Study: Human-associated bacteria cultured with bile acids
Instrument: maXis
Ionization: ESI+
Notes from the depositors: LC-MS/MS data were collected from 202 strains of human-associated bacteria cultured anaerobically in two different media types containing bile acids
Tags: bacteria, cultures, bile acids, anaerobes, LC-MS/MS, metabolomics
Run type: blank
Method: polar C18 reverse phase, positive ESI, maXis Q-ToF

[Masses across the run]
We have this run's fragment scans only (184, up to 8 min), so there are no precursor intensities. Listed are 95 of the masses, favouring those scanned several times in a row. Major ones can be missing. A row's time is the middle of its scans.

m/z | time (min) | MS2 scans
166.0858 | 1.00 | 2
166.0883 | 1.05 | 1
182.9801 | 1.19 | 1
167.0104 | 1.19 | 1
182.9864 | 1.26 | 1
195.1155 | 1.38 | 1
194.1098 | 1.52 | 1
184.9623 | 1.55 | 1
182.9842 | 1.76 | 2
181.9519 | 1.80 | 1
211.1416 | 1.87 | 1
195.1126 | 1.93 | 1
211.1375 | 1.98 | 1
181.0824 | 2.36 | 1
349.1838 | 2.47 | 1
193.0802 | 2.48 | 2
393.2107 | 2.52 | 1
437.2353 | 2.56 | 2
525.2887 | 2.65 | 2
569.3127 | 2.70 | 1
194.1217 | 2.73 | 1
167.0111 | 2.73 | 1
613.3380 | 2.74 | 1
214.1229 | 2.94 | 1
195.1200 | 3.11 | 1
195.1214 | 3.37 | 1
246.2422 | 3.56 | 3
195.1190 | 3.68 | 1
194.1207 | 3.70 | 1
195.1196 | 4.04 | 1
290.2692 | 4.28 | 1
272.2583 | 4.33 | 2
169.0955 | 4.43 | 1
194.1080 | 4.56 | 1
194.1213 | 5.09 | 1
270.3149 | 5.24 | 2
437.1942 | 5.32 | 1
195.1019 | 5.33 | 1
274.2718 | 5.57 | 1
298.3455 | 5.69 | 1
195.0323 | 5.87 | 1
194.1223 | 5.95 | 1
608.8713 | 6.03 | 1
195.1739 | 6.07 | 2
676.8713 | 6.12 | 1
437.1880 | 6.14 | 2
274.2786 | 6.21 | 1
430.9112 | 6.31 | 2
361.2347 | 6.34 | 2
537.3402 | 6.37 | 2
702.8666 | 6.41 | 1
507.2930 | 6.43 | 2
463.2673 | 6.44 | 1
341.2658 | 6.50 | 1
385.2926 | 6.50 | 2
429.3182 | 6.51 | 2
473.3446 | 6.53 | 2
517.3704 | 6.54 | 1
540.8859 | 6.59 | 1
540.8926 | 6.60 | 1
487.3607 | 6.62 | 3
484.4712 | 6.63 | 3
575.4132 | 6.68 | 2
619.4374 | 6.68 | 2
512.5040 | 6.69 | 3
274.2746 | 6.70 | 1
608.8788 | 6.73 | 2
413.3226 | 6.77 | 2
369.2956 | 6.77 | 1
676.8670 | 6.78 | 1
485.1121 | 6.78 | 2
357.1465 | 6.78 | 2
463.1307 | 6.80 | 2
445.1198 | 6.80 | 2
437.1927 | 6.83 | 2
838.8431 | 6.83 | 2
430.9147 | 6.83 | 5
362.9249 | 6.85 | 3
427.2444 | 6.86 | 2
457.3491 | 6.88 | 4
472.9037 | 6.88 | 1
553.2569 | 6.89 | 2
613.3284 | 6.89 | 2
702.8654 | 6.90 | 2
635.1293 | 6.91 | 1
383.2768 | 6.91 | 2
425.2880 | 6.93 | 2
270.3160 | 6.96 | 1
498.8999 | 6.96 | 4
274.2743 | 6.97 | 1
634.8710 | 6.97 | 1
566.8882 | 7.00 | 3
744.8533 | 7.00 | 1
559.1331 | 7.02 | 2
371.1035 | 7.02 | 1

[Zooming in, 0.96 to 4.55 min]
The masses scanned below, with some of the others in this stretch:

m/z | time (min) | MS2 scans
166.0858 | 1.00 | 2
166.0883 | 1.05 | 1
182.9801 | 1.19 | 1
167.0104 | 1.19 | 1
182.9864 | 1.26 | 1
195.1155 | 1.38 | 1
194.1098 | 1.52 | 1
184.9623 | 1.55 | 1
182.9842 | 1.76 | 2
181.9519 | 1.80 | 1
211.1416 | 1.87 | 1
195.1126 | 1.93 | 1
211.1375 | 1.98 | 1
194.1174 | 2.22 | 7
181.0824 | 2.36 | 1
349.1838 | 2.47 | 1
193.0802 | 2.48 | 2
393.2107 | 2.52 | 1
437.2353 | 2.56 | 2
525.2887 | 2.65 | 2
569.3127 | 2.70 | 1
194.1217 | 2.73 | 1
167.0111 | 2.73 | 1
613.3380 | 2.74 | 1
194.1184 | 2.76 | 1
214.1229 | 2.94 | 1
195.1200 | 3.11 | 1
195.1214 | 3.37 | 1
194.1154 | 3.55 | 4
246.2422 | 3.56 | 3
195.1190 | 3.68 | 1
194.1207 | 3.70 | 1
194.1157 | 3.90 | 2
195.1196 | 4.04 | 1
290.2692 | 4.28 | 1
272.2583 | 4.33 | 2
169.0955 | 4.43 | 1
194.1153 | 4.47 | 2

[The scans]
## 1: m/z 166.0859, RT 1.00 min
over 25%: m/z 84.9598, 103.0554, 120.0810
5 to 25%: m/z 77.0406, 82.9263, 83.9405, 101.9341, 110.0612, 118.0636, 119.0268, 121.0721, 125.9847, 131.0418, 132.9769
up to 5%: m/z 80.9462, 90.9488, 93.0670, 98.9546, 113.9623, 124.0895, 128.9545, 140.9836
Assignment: Tentative composition C9H12NO2+. A better scan would help confirm this. Much of the strong signal is not assigned to this ion.

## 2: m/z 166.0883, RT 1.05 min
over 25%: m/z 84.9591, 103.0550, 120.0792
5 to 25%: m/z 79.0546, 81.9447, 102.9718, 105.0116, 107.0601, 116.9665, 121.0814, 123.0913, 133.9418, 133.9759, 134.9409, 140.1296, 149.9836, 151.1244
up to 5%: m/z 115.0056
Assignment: Fragments with one fitting formula: 103.0550 C8H7+, 79.0546 C6H7+. No confident formula. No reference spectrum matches.

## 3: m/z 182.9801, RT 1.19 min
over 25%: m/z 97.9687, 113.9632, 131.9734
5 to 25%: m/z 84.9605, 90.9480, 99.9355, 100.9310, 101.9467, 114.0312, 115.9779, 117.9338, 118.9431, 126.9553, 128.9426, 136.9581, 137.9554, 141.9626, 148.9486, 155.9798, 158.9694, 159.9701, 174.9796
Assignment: Reads as inorganic or metal-containing ion.

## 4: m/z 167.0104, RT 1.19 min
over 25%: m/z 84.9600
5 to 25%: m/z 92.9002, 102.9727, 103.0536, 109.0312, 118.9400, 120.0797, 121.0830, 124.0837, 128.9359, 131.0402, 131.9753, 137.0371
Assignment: Reads as inorganic or metal-containing ion. A better scan would help confirm this.

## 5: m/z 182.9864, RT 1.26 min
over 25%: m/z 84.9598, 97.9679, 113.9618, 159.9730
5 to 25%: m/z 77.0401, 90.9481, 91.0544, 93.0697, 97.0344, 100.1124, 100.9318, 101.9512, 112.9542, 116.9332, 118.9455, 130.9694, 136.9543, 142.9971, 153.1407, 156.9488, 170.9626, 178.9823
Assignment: Reads as inorganic or metal-containing ion.

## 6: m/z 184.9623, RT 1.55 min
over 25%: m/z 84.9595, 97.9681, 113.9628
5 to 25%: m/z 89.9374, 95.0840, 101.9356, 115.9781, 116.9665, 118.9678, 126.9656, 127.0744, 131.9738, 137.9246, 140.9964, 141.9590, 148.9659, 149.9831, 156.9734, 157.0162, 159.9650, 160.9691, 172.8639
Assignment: Reads as inorganic or metal-containing ion.

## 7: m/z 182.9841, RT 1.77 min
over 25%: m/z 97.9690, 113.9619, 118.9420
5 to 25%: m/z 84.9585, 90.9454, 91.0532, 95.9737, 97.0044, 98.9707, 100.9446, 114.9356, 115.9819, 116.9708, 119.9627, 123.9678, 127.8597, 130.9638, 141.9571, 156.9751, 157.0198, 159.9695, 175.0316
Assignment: Reads as inorganic or metal-containing ion.

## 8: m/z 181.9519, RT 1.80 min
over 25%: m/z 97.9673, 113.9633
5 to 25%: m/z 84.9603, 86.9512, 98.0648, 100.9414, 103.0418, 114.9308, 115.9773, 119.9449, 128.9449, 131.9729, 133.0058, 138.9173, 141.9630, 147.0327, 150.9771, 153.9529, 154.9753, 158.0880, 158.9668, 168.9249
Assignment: Reads as inorganic or metal-containing ion.

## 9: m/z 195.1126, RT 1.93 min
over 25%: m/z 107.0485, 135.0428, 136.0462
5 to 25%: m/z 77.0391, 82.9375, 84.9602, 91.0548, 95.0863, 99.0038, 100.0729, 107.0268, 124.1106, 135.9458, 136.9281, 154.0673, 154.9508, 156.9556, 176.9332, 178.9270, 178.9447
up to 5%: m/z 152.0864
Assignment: Ion formula C10H15N2O2+; adduct and structure open. A better scan would help confirm this.

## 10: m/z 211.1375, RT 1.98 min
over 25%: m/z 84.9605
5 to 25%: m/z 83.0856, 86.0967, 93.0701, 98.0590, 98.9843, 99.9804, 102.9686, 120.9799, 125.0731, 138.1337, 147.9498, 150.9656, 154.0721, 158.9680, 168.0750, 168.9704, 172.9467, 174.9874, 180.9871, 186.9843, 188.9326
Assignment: No confident formula. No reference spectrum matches.

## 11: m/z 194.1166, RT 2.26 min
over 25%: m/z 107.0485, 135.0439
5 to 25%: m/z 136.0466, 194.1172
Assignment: Ion formula C11H16NO2+; adduct and structure open. A better scan would help confirm this.
Assigned peaks: m/z 107.0485 C7H7O+; m/z 135.0439 C8H7O2+; m/z 194.1172 precursor

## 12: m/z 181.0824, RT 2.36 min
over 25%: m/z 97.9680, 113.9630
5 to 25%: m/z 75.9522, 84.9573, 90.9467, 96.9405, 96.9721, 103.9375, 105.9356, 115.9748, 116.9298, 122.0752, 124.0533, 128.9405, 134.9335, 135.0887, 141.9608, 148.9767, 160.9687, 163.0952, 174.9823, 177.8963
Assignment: Reads as inorganic or metal-containing ion. A better scan would help confirm this.

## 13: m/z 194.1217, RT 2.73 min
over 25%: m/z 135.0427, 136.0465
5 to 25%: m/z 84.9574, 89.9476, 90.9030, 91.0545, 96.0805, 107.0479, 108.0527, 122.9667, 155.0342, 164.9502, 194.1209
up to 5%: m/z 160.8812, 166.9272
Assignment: No confident formula. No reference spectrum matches.

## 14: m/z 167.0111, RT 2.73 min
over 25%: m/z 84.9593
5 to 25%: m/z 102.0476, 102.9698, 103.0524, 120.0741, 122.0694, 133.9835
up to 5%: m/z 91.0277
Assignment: Reads as inorganic or metal-containing ion.

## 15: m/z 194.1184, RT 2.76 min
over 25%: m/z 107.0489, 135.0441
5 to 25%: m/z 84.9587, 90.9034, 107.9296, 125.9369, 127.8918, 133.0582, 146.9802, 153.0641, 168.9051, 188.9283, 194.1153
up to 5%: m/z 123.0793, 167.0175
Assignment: Ion formula C11H16NO2+; adduct and structure open. A better scan would help confirm this.
Assigned peaks: m/z 107.0489 C7H7O+; m/z 135.0441 C8H7O2+; m/z 194.1153 precursor

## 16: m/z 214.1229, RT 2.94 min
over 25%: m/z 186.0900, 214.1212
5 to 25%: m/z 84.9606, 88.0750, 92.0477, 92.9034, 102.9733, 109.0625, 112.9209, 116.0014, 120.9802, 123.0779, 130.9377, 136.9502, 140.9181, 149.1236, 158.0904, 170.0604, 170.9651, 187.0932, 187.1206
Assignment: Ion formula C14H16NO+; adduct and structure open. A better scan would help confirm this.

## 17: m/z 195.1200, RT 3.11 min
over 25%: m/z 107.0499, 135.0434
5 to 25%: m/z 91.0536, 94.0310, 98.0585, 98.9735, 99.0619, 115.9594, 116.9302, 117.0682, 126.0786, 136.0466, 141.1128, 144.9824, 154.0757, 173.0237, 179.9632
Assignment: Tentative composition C11H16NO2+. What was isolated is the M+1 isotope of that ion.

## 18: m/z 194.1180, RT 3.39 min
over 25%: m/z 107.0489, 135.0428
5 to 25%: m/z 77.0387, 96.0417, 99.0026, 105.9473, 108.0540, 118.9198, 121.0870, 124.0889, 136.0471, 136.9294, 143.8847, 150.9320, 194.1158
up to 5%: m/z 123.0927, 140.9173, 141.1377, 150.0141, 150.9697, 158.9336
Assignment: Tentative composition C11H16NO2+. A better scan would help confirm this.

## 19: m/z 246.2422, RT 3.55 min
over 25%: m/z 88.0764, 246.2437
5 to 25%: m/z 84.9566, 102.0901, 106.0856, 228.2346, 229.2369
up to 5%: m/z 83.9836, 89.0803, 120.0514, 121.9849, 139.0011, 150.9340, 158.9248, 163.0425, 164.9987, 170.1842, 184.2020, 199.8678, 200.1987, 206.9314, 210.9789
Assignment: Tentative composition C14H32NO2+.

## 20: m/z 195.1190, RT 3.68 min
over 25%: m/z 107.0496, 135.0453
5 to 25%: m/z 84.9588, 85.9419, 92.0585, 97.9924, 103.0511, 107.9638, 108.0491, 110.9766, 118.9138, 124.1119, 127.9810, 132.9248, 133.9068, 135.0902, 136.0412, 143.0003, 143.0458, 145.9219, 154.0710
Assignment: No confident formula. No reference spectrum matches.

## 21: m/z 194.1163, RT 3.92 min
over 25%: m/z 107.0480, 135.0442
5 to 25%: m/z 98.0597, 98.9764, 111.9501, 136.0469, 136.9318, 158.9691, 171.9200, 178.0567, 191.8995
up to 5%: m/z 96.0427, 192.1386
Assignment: Tentative composition C11H16NO2+. A better scan would help confirm this.
Assigned peaks: m/z 98.0597 C5H8NO+; m/z 135.0442 C8H7O2+

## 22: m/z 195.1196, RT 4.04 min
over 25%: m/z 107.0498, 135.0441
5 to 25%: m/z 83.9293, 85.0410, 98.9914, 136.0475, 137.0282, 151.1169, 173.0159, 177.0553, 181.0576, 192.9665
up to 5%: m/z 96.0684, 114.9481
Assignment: Tentative composition C11H16NO2+. What was isolated is the M+1 isotope of that ion.

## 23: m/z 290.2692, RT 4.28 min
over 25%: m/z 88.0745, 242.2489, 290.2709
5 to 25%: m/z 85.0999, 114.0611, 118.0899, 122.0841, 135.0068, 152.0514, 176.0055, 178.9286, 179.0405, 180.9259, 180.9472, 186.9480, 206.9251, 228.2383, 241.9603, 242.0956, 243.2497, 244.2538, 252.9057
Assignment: Tentative composition C16H36NO3+.

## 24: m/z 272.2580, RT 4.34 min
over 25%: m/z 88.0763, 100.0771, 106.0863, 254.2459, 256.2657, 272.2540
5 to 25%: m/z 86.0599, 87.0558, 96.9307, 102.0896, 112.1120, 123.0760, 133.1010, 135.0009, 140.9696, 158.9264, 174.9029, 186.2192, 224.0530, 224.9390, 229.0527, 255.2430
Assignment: Tentative composition C16H34NO2+.

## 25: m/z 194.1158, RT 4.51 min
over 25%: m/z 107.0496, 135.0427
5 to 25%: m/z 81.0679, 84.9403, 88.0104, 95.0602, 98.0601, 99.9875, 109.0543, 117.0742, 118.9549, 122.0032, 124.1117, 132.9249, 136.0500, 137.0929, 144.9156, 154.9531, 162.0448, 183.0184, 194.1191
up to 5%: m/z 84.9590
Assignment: Precursor loses C3H9N to 135.0427. Fragments with one fitting formula: 124.1117 C8H14N+. No confident formula. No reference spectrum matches.

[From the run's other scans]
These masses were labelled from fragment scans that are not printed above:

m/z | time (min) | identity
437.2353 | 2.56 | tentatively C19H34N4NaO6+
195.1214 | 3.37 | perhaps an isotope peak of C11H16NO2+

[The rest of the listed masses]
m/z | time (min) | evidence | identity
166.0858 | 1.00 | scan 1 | tentatively C9H12NO2+ (the spectrum may be mixed)
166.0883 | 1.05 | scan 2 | not assigned
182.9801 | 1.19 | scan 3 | probably an inorganic or metal-containing ion
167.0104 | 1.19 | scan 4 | probably an inorganic or metal-containing ion
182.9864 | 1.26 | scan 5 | probably an inorganic or metal-containing ion
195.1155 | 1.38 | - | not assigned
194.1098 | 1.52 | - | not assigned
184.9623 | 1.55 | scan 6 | probably an inorganic or metal-containing ion
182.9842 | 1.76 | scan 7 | probably an inorganic or metal-containing ion
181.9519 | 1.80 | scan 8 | probably an inorganic or metal-containing ion
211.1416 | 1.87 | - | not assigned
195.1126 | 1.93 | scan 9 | probably C10H15N2O2+
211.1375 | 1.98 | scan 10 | not assigned
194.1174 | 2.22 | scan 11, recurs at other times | probably C11H16NO2+ (perhaps background, or a peak's tail)
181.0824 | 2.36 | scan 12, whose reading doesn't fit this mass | not assigned
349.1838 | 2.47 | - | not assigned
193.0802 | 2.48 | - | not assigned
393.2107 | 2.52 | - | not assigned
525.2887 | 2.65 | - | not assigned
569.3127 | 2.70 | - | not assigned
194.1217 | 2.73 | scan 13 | not assigned
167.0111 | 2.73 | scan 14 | probably an inorganic or metal-containing ion
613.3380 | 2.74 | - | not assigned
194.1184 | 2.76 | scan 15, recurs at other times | probably C11H16NO2+ (perhaps background, or a peak's tail)
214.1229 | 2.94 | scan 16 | probably C14H16NO+
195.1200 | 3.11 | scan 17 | perhaps an isotope peak of C11H16NO2+
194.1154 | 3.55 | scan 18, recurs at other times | tentatively C11H16NO2+ (perhaps background, or a peak's tail)
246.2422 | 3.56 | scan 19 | tentatively C14H32NO2+
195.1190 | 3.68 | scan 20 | not assigned
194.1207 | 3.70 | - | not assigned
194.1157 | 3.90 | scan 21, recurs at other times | tentatively C11H16NO2+ (perhaps background, or a peak's tail)
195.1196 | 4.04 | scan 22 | perhaps an isotope peak of C11H16NO2+
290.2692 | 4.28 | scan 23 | tentatively C16H36NO3+
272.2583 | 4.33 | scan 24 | tentatively C16H34NO2+
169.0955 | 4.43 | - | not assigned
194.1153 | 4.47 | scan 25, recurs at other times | not assigned (perhaps background, or a peak's tail)